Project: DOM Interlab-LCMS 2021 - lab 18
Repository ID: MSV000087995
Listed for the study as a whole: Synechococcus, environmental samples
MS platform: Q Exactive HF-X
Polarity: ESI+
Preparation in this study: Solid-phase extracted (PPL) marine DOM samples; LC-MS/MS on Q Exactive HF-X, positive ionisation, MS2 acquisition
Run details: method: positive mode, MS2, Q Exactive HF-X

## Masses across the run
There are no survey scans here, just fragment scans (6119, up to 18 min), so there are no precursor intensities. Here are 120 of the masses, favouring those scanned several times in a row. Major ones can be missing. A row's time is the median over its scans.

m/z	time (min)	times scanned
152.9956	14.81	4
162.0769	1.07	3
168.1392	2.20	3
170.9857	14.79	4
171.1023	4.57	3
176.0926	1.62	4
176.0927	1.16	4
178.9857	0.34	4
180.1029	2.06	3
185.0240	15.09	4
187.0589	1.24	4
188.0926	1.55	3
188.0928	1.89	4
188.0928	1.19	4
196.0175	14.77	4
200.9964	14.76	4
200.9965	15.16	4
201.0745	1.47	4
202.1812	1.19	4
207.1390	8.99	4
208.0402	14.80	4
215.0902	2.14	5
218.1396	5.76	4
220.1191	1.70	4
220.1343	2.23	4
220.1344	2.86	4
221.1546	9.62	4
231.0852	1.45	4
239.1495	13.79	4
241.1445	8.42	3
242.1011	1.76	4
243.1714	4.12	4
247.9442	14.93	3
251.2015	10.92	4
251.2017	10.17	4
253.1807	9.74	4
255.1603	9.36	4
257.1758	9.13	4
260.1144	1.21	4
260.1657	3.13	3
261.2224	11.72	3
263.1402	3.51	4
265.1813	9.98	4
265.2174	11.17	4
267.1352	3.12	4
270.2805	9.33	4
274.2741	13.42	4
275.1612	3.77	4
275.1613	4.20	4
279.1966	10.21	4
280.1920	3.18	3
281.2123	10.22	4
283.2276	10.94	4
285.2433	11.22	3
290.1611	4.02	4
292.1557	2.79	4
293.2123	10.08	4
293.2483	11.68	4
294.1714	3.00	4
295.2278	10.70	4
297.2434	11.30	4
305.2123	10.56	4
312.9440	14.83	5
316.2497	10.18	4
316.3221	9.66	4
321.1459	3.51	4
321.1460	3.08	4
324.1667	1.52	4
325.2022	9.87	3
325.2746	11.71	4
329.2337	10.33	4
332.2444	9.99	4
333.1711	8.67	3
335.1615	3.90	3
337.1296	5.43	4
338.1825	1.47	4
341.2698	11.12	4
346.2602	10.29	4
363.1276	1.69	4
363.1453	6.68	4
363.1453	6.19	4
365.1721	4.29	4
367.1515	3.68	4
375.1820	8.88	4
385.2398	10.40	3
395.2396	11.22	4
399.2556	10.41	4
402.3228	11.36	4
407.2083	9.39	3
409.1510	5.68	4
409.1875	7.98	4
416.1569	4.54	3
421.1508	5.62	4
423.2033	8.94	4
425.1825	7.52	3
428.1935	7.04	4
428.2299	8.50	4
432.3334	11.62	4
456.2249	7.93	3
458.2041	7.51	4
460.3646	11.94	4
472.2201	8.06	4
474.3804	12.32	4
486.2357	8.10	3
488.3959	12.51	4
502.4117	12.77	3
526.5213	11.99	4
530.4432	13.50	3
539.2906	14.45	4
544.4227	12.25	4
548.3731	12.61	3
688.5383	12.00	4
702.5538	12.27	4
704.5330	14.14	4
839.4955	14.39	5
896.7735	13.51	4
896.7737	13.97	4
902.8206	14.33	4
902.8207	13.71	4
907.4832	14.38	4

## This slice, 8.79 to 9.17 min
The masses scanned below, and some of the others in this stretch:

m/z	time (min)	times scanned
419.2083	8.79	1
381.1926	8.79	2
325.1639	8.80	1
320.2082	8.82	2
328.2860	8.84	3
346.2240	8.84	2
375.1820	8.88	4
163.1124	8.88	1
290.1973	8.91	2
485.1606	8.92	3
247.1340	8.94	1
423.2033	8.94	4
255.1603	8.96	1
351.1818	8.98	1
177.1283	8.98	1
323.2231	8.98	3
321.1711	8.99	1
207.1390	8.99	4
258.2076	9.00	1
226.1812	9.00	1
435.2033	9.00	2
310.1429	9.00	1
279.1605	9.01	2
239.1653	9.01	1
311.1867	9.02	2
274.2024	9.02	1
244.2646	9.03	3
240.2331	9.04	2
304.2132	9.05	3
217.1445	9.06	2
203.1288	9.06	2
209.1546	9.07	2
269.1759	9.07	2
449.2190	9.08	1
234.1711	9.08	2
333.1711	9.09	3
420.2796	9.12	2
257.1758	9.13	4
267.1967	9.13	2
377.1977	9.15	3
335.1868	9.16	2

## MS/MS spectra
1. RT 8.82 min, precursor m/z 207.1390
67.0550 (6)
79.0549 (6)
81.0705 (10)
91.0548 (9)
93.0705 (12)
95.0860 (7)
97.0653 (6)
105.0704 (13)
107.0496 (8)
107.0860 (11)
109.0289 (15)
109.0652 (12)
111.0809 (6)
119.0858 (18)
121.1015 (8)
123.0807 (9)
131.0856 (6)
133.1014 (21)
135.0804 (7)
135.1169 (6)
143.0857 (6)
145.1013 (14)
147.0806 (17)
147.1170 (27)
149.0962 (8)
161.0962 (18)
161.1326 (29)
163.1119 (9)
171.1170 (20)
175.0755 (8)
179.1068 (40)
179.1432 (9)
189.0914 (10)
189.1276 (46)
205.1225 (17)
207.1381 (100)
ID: The ion is C13H19O2+. (p = 0.99).
Peak assignments:
- 67.0550: C5H7+
- 79.0549: C6H7+
- 81.0705: C6H9+
- 91.0548: C7H7+
- 93.0705: C7H9+
- 95.0860: C7H11+
- 97.0653: C6H9O+
- 105.0704: C8H9+
- 107.0496: C7H7O+
- 107.0860: C8H11+
- 109.0289: C6H5O2+ (C7H14 lost)
- 109.0652: C7H9O+ (C6H10O lost)
- 111.0809: C7H11O+ (C6H8O lost)
- 119.0858: C9H11+ (C4H8O2 lost)
- 121.1015: C9H13+ (C4H6O2 lost)
- 123.0807: C8H11O+ (C5H8O lost)
- 131.0856: C10H11+ (C3H8O2 lost)
- 133.1014: C10H13+ (C3H6O2 lost)
- 135.0804: C9H11O+ (C4H8O lost)
- 135.1169: C10H15+ (C3H4O2 lost)
- 143.0857: C11H11+
- 145.1013: C11H13+ (C2H6O2 lost)
- 147.0806: C10H11O+ (C3H8O lost)
- 147.1170: C11H15+ (C2H4O2 lost)
- 149.0962: C10H13O+ (C3H6O lost)
- 161.0962: C11H13O+ (C2H6O lost)
- 161.1326: C12H17+ (CH2O2 lost)
- 163.1119: C11H15O+ (C2H4O lost)
- 171.1170: C13H15+ (2 H2O lost)
- 179.1068: C11H15O2+ (C2H4 lost)
- 179.1432: C12H19O+ (CO lost)
- 189.1276: C13H17O+ (H2O lost)
- 207.1381: precursor

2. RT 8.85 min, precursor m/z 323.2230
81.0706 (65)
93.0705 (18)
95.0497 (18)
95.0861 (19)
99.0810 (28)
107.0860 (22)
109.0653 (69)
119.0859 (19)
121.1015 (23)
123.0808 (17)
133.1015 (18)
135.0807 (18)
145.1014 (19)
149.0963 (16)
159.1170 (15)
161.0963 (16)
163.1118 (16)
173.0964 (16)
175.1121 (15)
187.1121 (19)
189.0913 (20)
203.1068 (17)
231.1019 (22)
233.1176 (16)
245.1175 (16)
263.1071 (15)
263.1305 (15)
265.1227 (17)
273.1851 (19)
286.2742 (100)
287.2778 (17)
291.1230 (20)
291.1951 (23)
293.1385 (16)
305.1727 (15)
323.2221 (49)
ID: The ion is C19H31O4+. (p = 0.99).
Peak assignments:
- 81.0706: C6H9+
- 93.0705: C7H9+
- 95.0497: C6H7O+
- 95.0861: C7H11+
- 99.0810: C6H11O+
- 107.0860: C8H11+
- 109.0653: C7H9O+
- 119.0859: C9H11+
- 121.1015: C9H13+
- 123.0808: C8H11O+
- 133.1015: C10H13+
- 135.0807: C9H11O+
- 145.1014: C11H13+
- 149.0963: C10H13O+
- 159.1170: C12H15+
- 161.0963: C11H13O+
- 163.1118: C11H15O+
- 173.0964: C12H13O+
- 175.1121: C12H15O+
- 273.1851: C18H25O2+
- 291.1951: C18H27O3+ (CH4O lost)
- 323.2221: precursor

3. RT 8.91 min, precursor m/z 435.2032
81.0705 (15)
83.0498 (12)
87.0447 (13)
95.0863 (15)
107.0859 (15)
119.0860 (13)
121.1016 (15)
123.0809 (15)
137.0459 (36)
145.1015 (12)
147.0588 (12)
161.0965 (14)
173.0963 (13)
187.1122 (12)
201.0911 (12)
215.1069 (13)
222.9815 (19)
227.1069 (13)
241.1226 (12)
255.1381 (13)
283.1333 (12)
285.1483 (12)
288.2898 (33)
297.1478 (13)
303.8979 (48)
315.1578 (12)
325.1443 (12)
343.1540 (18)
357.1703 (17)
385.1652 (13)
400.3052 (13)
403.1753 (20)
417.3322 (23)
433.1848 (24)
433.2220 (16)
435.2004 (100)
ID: Best ion formula, uncertain: C23H31O8+. (p = 0.57).
Possible structures for C23H30O8 [M+H]+ (probability):
- Vernolide-B, CC=C(C)C(=O)OC1CC(C)C2(OC)CCC(C)(C=C3OC(=O)C(COC(C)=O)=C31)O2, p=0.13
- C=C1C(=O)C23CC1C(O)C(OC(C)=O)C2C12COC(OC)C1C(C)(C)CCC2OC3=O, p=0.03
- none of these, p=0.84
Peak assignments:
- 81.0705: C6H9+
- 83.0498: C5H7O+
- 87.0447: C4H7O2+
- 95.0863: C7H11+
- 107.0859: C8H11+
- 119.0860: C9H11+
- 121.1016: C9H13+
- 123.0809: C8H11O+
- 145.1015: C11H13+
- 161.0965: C11H13O+
- 173.0963: C12H13O+
- 187.1122: C13H15O+
- 201.0911: C13H13O2+
- 215.1069: C14H15O2+
- 227.1069: C15H15O2+
- 241.1226: C16H17O2+
- 255.1381: C17H19O2+
- 283.1333: C18H19O3+
- 285.1483: C18H21O3+
- 297.1478: C19H21O3+
- 325.1443: C20H21O4+
- 343.1540: C20H23O5+ (C3H8O3 lost)
- 357.1703: C21H25O5+ (C2H6O3 lost)
- 385.1652: C22H25O6+
- 403.1753: C22H27O7+ (CH4O lost)
- 435.2004: precursor

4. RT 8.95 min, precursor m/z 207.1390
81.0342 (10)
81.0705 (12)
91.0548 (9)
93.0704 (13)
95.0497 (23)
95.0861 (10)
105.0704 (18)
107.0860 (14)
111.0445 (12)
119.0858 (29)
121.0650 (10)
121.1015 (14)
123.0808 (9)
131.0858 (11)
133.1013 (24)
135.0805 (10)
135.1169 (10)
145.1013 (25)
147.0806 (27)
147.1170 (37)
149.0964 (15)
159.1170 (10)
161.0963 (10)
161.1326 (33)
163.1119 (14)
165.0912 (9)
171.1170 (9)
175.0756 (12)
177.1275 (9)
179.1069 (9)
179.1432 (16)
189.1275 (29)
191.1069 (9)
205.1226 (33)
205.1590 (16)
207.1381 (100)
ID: The ion is C13H19O2+. (p = 0.99).
Peak assignments:
- 81.0342: C5H5O+
- 81.0705: C6H9+
- 91.0548: C7H7+
- 93.0704: C7H9+
- 95.0497: C6H7O+
- 95.0861: C7H11+
- 105.0704: C8H9+
- 107.0860: C8H11+
- 111.0445: C6H7O2+ (C7H12 lost)
- 119.0858: C9H11+ (C4H8O2 lost)
- 121.0650: C8H9O+ (C5H10O lost)
- 121.1015: C9H13+ (C4H6O2 lost)
- 123.0808: C8H11O+ (C5H8O lost)
- 131.0858: C10H11+ (C3H8O2 lost)
- 133.1013: C10H13+ (C3H6O2 lost)
- 135.0805: C9H11O+ (C4H8O lost)
- 135.1169: C10H15+ (C3H4O2 lost)
- 145.1013: C11H13+ (C2H6O2 lost)
- 147.0806: C10H11O+ (C3H8O lost)
- 147.1170: C11H15+ (C2H4O2 lost)
- 149.0964: C10H13O+ (C3H6O lost)
- 159.1170: C12H15+ (CH4O2 lost)
- 161.0963: C11H13O+ (C2H6O lost)
- 161.1326: C12H17+ (CH2O2 lost)
- 163.1119: C11H15O+ (C2H4O lost)
- 165.0912: C10H13O2+ (C3H6 lost)
- 171.1170: C13H15+ (2 H2O lost)
- 177.1275: C12H17O+ (CH2O lost)
- 179.1069: C11H15O2+ (C2H4 lost)
- 179.1432: C12H19O+ (CO lost)
- 189.1275: C13H17O+ (H2O lost)
- 191.1069: C12H15O2+ (CH4 lost)
- 207.1381: precursor

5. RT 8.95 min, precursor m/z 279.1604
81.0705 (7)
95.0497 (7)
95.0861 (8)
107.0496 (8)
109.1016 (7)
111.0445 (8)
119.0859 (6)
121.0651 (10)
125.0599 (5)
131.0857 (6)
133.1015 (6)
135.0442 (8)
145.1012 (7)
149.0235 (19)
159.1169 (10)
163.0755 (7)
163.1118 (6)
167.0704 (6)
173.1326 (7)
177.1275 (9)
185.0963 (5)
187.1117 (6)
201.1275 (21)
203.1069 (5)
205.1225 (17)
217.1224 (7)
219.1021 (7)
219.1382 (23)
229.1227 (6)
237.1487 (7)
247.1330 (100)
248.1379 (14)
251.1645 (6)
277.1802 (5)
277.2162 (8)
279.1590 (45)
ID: The ion is C16H23O4+. (p = 1.00).
Peak assignments:
- 81.0705: C6H9+
- 95.0497: C6H7O+
- 95.0861: C7H11+
- 107.0496: C7H7O+
- 109.1016: C8H13+
- 111.0445: C6H7O2+
- 119.0859: C9H11+
- 121.0651: C8H9O+
- 125.0599: C7H9O2+
- 131.0857: C10H11+
- 133.1015: C10H13+
- 135.0442: C8H7O2+
- 145.1012: C11H13+
- 149.0235: C8H5O3+
- 159.1169: C12H15+
- 163.0755: C10H11O2+
- 163.1118: C11H15O+
- 167.0704: C9H11O3+
- 173.1326: C13H17+
- 177.1275: C12H17O+
- 185.0963: C13H13O+
- 187.1117: C13H15O+ (C3H8O3 lost)
- 201.1275: C14H17O+ (C2H6O3 lost)
- 203.1069: C13H15O2+ (C3H8O2 lost)
- 205.1225: C13H17O2+ (C3H6O2 lost)
- 217.1224: C14H17O2+ (C2H6O2 lost)
- 219.1021: C13H15O3+ (C3H8O lost)
- 219.1382: C14H19O2+ (C2H4O2 lost)
- 229.1227: C15H17O2+
- 237.1487: C14H21O3+ (C2H2O lost)
- 247.1330: C15H19O3+ (CH4O lost)
- 251.1645: C15H23O3+ (CO lost)
- 279.1590: precursor

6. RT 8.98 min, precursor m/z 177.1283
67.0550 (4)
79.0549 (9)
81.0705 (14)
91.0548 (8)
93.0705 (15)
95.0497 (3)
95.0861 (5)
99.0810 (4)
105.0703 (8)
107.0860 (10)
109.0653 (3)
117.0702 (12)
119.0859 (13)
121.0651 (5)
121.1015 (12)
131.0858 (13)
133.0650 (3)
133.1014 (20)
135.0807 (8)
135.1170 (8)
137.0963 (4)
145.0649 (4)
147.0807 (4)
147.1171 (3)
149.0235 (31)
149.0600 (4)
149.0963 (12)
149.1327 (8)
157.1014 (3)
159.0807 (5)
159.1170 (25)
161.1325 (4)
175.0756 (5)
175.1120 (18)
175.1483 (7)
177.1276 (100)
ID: The ion is C12H17O+. (p = 1.00).
Peak assignments:
- 67.0550: C5H7+
- 79.0549: C6H7+ (C6H10O lost)
- 81.0705: C6H9+ (C6H8O lost)
- 91.0548: C7H7+ (C5H10O lost)
- 93.0705: C7H9+ (C5H8O lost)
- 95.0497: C6H7O+ (C6H10 lost)
- 95.0861: C7H11+ (C5H6O lost)
- 99.0810: C6H11O+ (C6H6 lost)
- 105.0703: C8H9+ (C4H8O lost)
- 107.0860: C8H11+ (C4H6O lost)
- 109.0653: C7H9O+ (C5H8 lost)
- 117.0702: C9H9+ (C3H8O lost)
- 119.0859: C9H11+ (C3H6O lost)
- 121.0651: C8H9O+ (C4H8 lost)
- 121.1015: C9H13+ (C3H4O lost)
- 131.0858: C10H11+ (C2H6O lost)
- 133.0650: C9H9O+ (C3H8 lost)
- 133.1014: C10H13+ (C2H4O lost)
- 135.0807: C9H11O+ (C3H6 lost)
- 135.1170: C10H15+ (C2H2O lost)
- 137.0963: C9H13O+ (C3H4 lost)
- 147.0807: C10H11O+ (C2H6 lost)
- 147.1171: C11H15+ (CH2O lost)
- 149.0963: C10H13O+ (C2H4 lost)
- 149.1327: C11H17+ (CO lost)
- 159.1170: C12H15+ (H2O lost)
- 177.1276: precursor

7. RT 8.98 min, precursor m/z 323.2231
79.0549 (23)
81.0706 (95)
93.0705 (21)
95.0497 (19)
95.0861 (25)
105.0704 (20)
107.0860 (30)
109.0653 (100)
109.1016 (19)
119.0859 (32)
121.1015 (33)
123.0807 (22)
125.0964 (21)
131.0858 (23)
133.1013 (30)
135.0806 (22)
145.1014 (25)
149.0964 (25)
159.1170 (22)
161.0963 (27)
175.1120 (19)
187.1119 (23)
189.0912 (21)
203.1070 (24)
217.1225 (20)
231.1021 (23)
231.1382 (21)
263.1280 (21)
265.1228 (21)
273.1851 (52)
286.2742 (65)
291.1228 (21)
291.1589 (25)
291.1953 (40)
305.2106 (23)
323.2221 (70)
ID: The ion is C19H31O4+. (p = 1.00).
Peak assignments:
- 79.0549: C6H7+
- 81.0706: C6H9+
- 93.0705: C7H9+
- 95.0497: C6H7O+
- 95.0861: C7H11+
- 105.0704: C8H9+
- 107.0860: C8H11+
- 109.0653: C7H9O+
- 109.1016: C8H13+
- 119.0859: C9H11+
- 121.1015: C9H13+
- 123.0807: C8H11O+
- 125.0964: C8H13O+
- 131.0858: C10H11+
- 133.1013: C10H13+
- 135.0806: C9H11O+
- 145.1014: C11H13+
- 149.0964: C10H13O+
- 159.1170: C12H15+
- 161.0963: C11H13O+
- 175.1120: C12H15O+
- 273.1851: C18H25O2+
- 291.1953: C18H27O3+ (CH4O lost)
- 305.2106: C19H29O3+ (H2O lost)
- 323.2221: precursor

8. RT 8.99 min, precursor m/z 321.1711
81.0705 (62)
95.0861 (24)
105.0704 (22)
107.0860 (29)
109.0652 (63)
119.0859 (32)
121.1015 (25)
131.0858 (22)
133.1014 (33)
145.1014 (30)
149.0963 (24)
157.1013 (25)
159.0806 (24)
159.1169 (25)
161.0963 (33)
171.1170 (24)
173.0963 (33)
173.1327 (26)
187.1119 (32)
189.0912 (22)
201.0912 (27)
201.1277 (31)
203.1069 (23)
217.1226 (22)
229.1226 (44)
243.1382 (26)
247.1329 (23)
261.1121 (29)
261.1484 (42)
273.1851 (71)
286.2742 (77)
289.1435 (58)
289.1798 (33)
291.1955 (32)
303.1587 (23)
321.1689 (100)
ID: Ion C18H25O5+, likely [M+H]+ of C18H24O5; structure open. (p = 0.78).
Peak assignments:
- 81.0705: C6H9+
- 95.0861: C7H11+
- 105.0704: C8H9+
- 107.0860: C8H11+
- 109.0652: C7H9O+
- 119.0859: C9H11+
- 121.1015: C9H13+
- 131.0858: C10H11+
- 133.1014: C10H13+
- 145.1014: C11H13+
- 149.0963: C10H13O+
- 157.1013: C12H13+
- 159.0806: C11H11O+
- 159.1169: C12H15+
- 161.0963: C11H13O+
- 171.1170: C13H15+
- 173.0963: C12H13O+
- 173.1327: C13H17+
- 187.1119: C13H15O+
- 189.0912: C12H13O2+
- 201.0912: C13H13O2+
- 201.1277: C14H17O+
- 203.1069: C13H15O2+
- 217.1226: C14H17O2+
- 229.1226: C15H17O2+ (C3H8O3 lost)
- 243.1382: C16H19O2+ (C2H6O3 lost)
- 247.1329: C15H19O3+ (C3H6O2 lost)
- 261.1121: C15H17O4+ (C3H8O lost)
- 261.1484: C16H21O3+ (C2H4O2 lost)
- 289.1435: C17H21O4+ (CH4O lost)
- 303.1587: C18H23O4+ (H2O lost)
- 321.1689: precursor

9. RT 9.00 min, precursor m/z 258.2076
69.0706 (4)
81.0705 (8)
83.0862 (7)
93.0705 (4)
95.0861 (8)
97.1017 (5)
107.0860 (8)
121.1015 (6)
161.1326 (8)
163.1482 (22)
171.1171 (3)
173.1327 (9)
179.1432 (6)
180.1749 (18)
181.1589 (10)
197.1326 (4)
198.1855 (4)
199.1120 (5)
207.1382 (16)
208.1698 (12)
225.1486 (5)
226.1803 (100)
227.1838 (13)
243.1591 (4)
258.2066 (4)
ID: Ion C14H28NO3+, likely [M+H]+ of C14H27NO3; structure open. (p = 0.95). Likely class: Fatty Acyls.
Possible structures for C14H27NO3 [M+H]+ (probability):
- COC(=O)CCCCCCCCCCCC(N)=O (in silico), p=0.09
- 14-amino-14-oxotetradecanoic acid, NC(=O)CCCCCCCCCCCCC(=O)O (in silico), p=0.03
- none of these, p=0.88
Peak assignments:
- 81.0705: C6H9+
- 83.0862: C6H11+
- 95.0861: C7H11+
- 97.1017: C7H13+
- 107.0860: C8H11+
- 121.1015: C9H13+
- 161.1326: C12H17+
- 163.1482: C12H19+
- 173.1327: C13H17+
- 179.1432: C12H19O+
- 180.1749: C12H22N+ (C2H6O3 lost)
- 181.1589: C12H21O+ (C2H7NO2 lost)
- 198.1855: C12H24NO+ (C2H4O2 lost)
- 208.1698: C13H22NO+
- 226.1803: C13H24NO2+ (CH4O lost)
- 258.2066: precursor

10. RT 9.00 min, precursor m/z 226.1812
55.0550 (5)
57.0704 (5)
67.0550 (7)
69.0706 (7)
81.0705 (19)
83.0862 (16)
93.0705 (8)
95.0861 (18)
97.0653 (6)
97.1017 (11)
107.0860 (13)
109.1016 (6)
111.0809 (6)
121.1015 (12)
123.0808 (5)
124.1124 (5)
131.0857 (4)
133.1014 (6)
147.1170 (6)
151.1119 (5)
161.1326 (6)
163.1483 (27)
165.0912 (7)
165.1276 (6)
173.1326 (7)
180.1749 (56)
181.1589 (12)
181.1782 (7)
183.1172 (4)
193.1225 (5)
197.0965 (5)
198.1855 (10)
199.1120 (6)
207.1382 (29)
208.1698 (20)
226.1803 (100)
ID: The ion is C13H24NO2+. (p = 1.00).
Peak assignments:
- 55.0550: C4H7+
- 57.0704: C4H9+
- 67.0550: C5H7+
- 69.0706: C5H9+
- 81.0705: C6H9+
- 83.0862: C6H11+
- 93.0705: C7H9+
- 95.0861: C7H11+
- 97.0653: C6H9O+
- 97.1017: C7H13+
- 107.0860: C8H11+
- 109.1016: C8H13+
- 111.0809: C7H11O+
- 121.1015: C9H13+
- 123.0808: C8H11O+
- 124.1124: C8H14N+
- 131.0857: C10H11+
- 133.1014: C10H13+
- 147.1170: C11H15+
- 151.1119: C10H15O+ (C3H9NO lost)
- 161.1326: C12H17+
- 163.1483: C12H19+ (CH5NO2 lost)
- 165.1276: C11H17O+ (C2H7NO lost)
- 173.1326: C13H17+ (2 H2O + NH3 lost)
- 180.1749: C12H22N+ (CH2O2 lost)
- 181.1589: C12H21O+ (CH3NO lost)
- 198.1855: C12H24NO+ (CO lost)
- 208.1698: C13H22NO+ (H2O lost)
- 226.1803: precursor

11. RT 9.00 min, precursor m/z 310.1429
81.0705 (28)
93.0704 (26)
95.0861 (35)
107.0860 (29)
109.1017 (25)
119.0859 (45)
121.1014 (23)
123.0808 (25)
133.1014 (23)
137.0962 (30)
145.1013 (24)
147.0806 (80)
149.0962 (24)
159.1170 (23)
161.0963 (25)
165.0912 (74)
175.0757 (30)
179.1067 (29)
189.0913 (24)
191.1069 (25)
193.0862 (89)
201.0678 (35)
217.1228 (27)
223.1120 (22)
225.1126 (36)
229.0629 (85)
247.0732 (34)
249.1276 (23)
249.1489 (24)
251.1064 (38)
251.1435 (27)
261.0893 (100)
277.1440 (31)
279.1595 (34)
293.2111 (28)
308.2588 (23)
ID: Likely calcium adduct ion: CaC13H27O4Na+. (p = 0.54)

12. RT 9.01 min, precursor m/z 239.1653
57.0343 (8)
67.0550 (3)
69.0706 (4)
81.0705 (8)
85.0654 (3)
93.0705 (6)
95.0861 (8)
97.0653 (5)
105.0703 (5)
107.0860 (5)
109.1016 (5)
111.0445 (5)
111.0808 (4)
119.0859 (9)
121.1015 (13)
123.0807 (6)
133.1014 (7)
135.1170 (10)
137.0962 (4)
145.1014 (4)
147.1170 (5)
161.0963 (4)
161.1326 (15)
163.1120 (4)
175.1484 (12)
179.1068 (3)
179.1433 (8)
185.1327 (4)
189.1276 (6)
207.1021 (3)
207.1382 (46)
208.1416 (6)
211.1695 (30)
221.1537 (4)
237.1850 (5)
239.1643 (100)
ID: The ion is C14H23O3+. (p = 1.00).
Peak assignments:
- 57.0343: C3H5O+
- 67.0550: C5H7+
- 69.0706: C5H9+
- 81.0705: C6H9+
- 85.0654: C5H9O+
- 93.0705: C7H9+
- 95.0861: C7H11+
- 97.0653: C6H9O+
- 105.0703: C8H9+
- 107.0860: C8H11+
- 109.1016: C8H13+
- 111.0445: C6H7O2+
- 111.0808: C7H11O+
- 119.0859: C9H11+
- 121.1015: C9H13+
- 123.0807: C8H11O+
- 133.1014: C10H13+
- 135.1170: C10H15+
- 137.0962: C9H13O+
- 145.1014: C11H13+
- 147.1170: C11H15+ (C3H8O3 lost)
- 161.0963: C11H13O+
- 161.1326: C12H17+ (C2H6O3 lost)
- 163.1120: C11H15O+ (C3H8O2 lost)
- 175.1484: C13H19+ (CH2O2 + H2O lost)
- 179.1068: C11H15O2+ (C3H8O lost)
- 179.1433: C12H19O+ (C2H4O2 lost)
- 185.1327: C14H17+ (3 H2O lost)
- 189.1276: C13H17O+
- 207.1382: C13H19O2+ (CH4O lost)
- 211.1695: C13H23O2+ (CO lost)
- 221.1537: C14H21O2+ (H2O lost)
- 239.1643: precursor

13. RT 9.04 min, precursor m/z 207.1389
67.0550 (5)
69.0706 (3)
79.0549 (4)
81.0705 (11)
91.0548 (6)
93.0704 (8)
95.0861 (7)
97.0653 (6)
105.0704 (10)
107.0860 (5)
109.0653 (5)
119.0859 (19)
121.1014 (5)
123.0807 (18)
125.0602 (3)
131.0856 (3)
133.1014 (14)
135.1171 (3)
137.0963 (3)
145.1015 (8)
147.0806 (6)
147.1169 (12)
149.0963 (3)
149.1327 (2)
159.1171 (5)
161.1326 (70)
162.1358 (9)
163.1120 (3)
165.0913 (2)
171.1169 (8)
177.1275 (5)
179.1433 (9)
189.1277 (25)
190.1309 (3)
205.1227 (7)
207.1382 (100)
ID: The ion is C13H19O2+. (p = 1.00).
Peak assignments:
- 67.0550: C5H7+
- 69.0706: C5H9+
- 79.0549: C6H7+
- 81.0705: C6H9+
- 91.0548: C7H7+
- 93.0704: C7H9+
- 95.0861: C7H11+
- 97.0653: C6H9O+
- 105.0704: C8H9+
- 107.0860: C8H11+
- 109.0653: C7H9O+ (C6H10O lost)
- 119.0859: C9H11+ (C4H8O2 lost)
- 121.1014: C9H13+ (C4H6O2 lost)
- 123.0807: C8H11O+ (C5H8O lost)
- 125.0602: C7H9O2+ (C6H10 lost)
- 131.0856: C10H11+ (C3H8O2 lost)
- 133.1014: C10H13+ (C3H6O2 lost)
- 135.1171: C10H15+ (C3H4O2 lost)
- 137.0963: C9H13O+ (C4H6O lost)
- 145.1015: C11H13+ (C2H6O2 lost)
- 147.0806: C10H11O+ (C3H8O lost)
- 147.1169: C11H15+ (C2H4O2 lost)
- 149.0963: C10H13O+ (C3H6O lost)
- 159.1171: C12H15+ (CH4O2 lost)
- 161.1326: C12H17+ (CH2O2 lost)
- 171.1169: C13H15+ (2 H2O lost)
- 177.1275: C12H17O+ (CH2O lost)
- 179.1433: C12H19O+ (CO lost)
- 189.1277: C13H17O+ (H2O lost)
- 207.1382: precursor

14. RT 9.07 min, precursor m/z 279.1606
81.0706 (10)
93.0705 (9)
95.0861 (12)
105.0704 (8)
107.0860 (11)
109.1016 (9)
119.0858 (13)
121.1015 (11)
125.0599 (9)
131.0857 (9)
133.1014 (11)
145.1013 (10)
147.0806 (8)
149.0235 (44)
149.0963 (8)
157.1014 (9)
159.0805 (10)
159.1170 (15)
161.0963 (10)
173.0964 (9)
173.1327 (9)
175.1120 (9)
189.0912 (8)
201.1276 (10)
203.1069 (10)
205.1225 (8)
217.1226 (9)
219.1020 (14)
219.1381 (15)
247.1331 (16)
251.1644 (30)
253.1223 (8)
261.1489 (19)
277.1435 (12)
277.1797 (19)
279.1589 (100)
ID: The ion is C16H23O4+. (p = 1.00).
Peak assignments:
- 81.0706: C6H9+
- 93.0705: C7H9+
- 95.0861: C7H11+
- 105.0704: C8H9+
- 107.0860: C8H11+
- 109.1016: C8H13+
- 119.0858: C9H11+
- 121.1015: C9H13+
- 125.0599: C7H9O2+
- 131.0857: C10H11+
- 133.1014: C10H13+
- 145.1013: C11H13+
- 147.0806: C10H11O+
- 149.0235: C8H5O3+
- 149.0963: C10H13O+
- 157.1014: C12H13+
- 159.0805: C11H11O+
- 159.1170: C12H15+
- 161.0963: C11H13O+
- 173.0964: C12H13O+
- 173.1327: C13H17+
- 175.1120: C12H15O+
- 189.0912: C12H13O2+ (C4H10O2 lost)
- 201.1276: C14H17O+ (C2H6O3 lost)
- 203.1069: C13H15O2+ (C3H8O2 lost)
- 205.1225: C13H17O2+ (C3H6O2 lost)
- 217.1226: C14H17O2+ (C2H6O2 lost)
- 219.1020: C13H15O3+ (C3H8O lost)
- 219.1381: C14H19O2+ (C2H4O2 lost)
- 247.1331: C15H19O3+ (CH4O lost)
- 251.1644: C15H23O3+ (CO lost)
- 261.1489: C16H21O3+ (H2O lost)
- 279.1589: precursor

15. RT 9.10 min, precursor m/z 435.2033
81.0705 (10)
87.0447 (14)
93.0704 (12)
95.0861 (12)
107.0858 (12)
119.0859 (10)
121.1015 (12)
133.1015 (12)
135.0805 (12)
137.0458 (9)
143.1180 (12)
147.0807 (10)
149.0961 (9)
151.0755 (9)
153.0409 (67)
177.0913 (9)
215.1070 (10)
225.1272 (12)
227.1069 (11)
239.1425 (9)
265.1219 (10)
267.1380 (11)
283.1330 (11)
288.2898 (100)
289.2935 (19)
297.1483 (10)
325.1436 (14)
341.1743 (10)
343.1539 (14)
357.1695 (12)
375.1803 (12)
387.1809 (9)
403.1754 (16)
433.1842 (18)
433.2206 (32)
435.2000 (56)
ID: Ion C23H31O8+, likely [M+H]+ of C23H30O8; structure open.

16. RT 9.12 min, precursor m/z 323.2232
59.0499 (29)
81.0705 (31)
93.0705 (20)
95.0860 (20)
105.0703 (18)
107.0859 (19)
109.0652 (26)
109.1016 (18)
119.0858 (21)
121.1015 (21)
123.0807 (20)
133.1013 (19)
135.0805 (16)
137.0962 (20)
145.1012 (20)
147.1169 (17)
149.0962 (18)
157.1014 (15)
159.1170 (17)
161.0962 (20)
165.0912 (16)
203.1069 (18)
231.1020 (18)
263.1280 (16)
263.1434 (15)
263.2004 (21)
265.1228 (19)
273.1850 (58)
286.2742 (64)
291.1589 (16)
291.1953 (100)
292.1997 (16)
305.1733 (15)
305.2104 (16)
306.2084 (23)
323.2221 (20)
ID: Ion C19H31O4+, likely [M+H]+ of C19H30O4; structure open. (p = 0.70).
Peak assignments:
- 59.0499: C3H7O+
- 81.0705: C6H9+
- 93.0705: C7H9+
- 95.0860: C7H11+
- 105.0703: C8H9+
- 107.0859: C8H11+
- 109.0652: C7H9O+
- 109.1016: C8H13+
- 119.0858: C9H11+
- 121.1015: C9H13+
- 123.0807: C8H11O+
- 133.1013: C10H13+
- 135.0805: C9H11O+
- 137.0962: C9H13O+
- 145.1012: C11H13+
- 147.1169: C11H15+
- 149.0962: C10H13O+
- 157.1014: C12H13+
- 159.1170: C12H15+
- 161.0962: C11H13O+
- 165.0912: C10H13O2+
- 263.2004: C17H27O2+ (C2H4O2 lost)
- 273.1850: C18H25O2+
- 291.1953: C18H27O3+ (CH4O lost)
- 305.2104: C19H29O3+ (H2O lost)
- 323.2221: precursor

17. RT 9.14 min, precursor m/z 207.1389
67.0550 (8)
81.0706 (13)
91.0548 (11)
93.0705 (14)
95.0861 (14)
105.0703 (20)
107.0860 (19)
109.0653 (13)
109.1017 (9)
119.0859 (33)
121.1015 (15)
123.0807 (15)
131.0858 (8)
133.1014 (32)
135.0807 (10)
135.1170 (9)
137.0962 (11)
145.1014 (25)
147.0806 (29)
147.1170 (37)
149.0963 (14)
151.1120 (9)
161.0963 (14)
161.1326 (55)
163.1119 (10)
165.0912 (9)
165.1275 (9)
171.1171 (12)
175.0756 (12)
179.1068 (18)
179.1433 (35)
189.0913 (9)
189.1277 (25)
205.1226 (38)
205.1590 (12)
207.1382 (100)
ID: The ion is C13H19O2+. (p = 1.00).
Peak assignments:
- 67.0550: C5H7+
- 81.0706: C6H9+
- 91.0548: C7H7+
- 93.0705: C7H9+
- 95.0861: C7H11+
- 105.0703: C8H9+
- 107.0860: C8H11+
- 109.0653: C7H9O+ (C6H10O lost)
- 109.1017: C8H13+ (C5H6O2 lost)
- 119.0859: C9H11+ (C4H8O2 lost)
- 121.1015: C9H13+ (C4H6O2 lost)
- 123.0807: C8H11O+ (C5H8O lost)
- 131.0858: C10H11+ (C3H8O2 lost)
- 133.1014: C10H13+ (C3H6O2 lost)
- 135.0807: C9H11O+ (C4H8O lost)
- 135.1170: C10H15+ (C3H4O2 lost)
- 137.0962: C9H13O+ (C4H6O lost)
- 145.1014: C11H13+ (C2H6O2 lost)
- 147.0806: C10H11O+ (C3H8O lost)
- 147.1170: C11H15+ (C2H4O2 lost)
- 149.0963: C10H13O+ (C3H6O lost)
- 151.1120: C10H15O+ (C3H4O lost)
- 161.0963: C11H13O+ (C2H6O lost)
- 161.1326: C12H17+ (CH2O2 lost)
- 163.1119: C11H15O+ (C2H4O lost)
- 165.0912: C10H13O2+ (C3H6 lost)
- 165.1275: C11H17O+ (C2H2O lost)
- 171.1171: C13H15+ (2 H2O lost)
- 179.1068: C11H15O2+ (C2H4 lost)
- 179.1433: C12H19O+ (CO lost)
- 189.1277: C13H17O+ (H2O lost)
- 207.1382: precursor

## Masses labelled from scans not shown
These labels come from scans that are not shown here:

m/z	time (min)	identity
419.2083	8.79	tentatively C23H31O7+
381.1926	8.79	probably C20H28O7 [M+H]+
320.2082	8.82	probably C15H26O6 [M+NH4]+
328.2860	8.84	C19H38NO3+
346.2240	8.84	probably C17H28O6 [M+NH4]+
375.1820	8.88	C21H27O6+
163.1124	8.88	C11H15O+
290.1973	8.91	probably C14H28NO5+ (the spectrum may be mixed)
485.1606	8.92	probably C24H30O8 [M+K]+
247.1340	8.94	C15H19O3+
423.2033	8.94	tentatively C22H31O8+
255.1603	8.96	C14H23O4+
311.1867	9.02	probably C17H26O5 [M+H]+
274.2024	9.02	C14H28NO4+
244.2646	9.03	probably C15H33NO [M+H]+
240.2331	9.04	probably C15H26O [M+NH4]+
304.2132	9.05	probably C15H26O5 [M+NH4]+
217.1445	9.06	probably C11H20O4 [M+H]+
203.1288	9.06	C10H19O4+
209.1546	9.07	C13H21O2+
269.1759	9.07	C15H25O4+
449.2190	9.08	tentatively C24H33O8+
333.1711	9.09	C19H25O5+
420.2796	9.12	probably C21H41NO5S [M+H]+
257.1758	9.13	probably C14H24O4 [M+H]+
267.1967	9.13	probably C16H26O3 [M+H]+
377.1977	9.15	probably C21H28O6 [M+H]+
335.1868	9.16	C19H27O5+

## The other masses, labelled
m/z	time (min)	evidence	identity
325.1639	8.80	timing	probably [M+Na]+ of the molecule that gives 320.2082 (C15H26O6)
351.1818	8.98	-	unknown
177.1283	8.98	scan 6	C12H17O+
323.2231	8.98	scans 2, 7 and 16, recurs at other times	probably C19H30O4 [M+H]+ (perhaps background, or a peak's tail)
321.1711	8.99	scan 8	probably C18H24O5 [M+H]+
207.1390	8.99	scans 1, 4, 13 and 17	C13H19O2+
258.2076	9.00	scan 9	probably C14H27NO3 [M+H]+
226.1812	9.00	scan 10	C13H24NO2+
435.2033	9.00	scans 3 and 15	probably C23H30O8 [M+H]+
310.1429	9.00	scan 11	probably a calcium adduct ion
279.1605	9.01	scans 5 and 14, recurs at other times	C16H23O4+ (perhaps background, or a peak's tail)
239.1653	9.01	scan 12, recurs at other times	C14H23O3+ (perhaps background, or a peak's tail)
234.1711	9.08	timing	probably [M+NH4]+ of the molecule that gives 217.1445 (C11H20O4)

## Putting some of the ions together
- At 8.82 min, 2 masses probably come from one molecule, C15H26O6: 320.2082 [M+NH4]+ and 325.1639 [M+Na]+.
- At 9.06 min, 2 masses probably come from one molecule, C11H20O4: 217.1445 [M+H]+ and 234.1711 [M+NH4]+.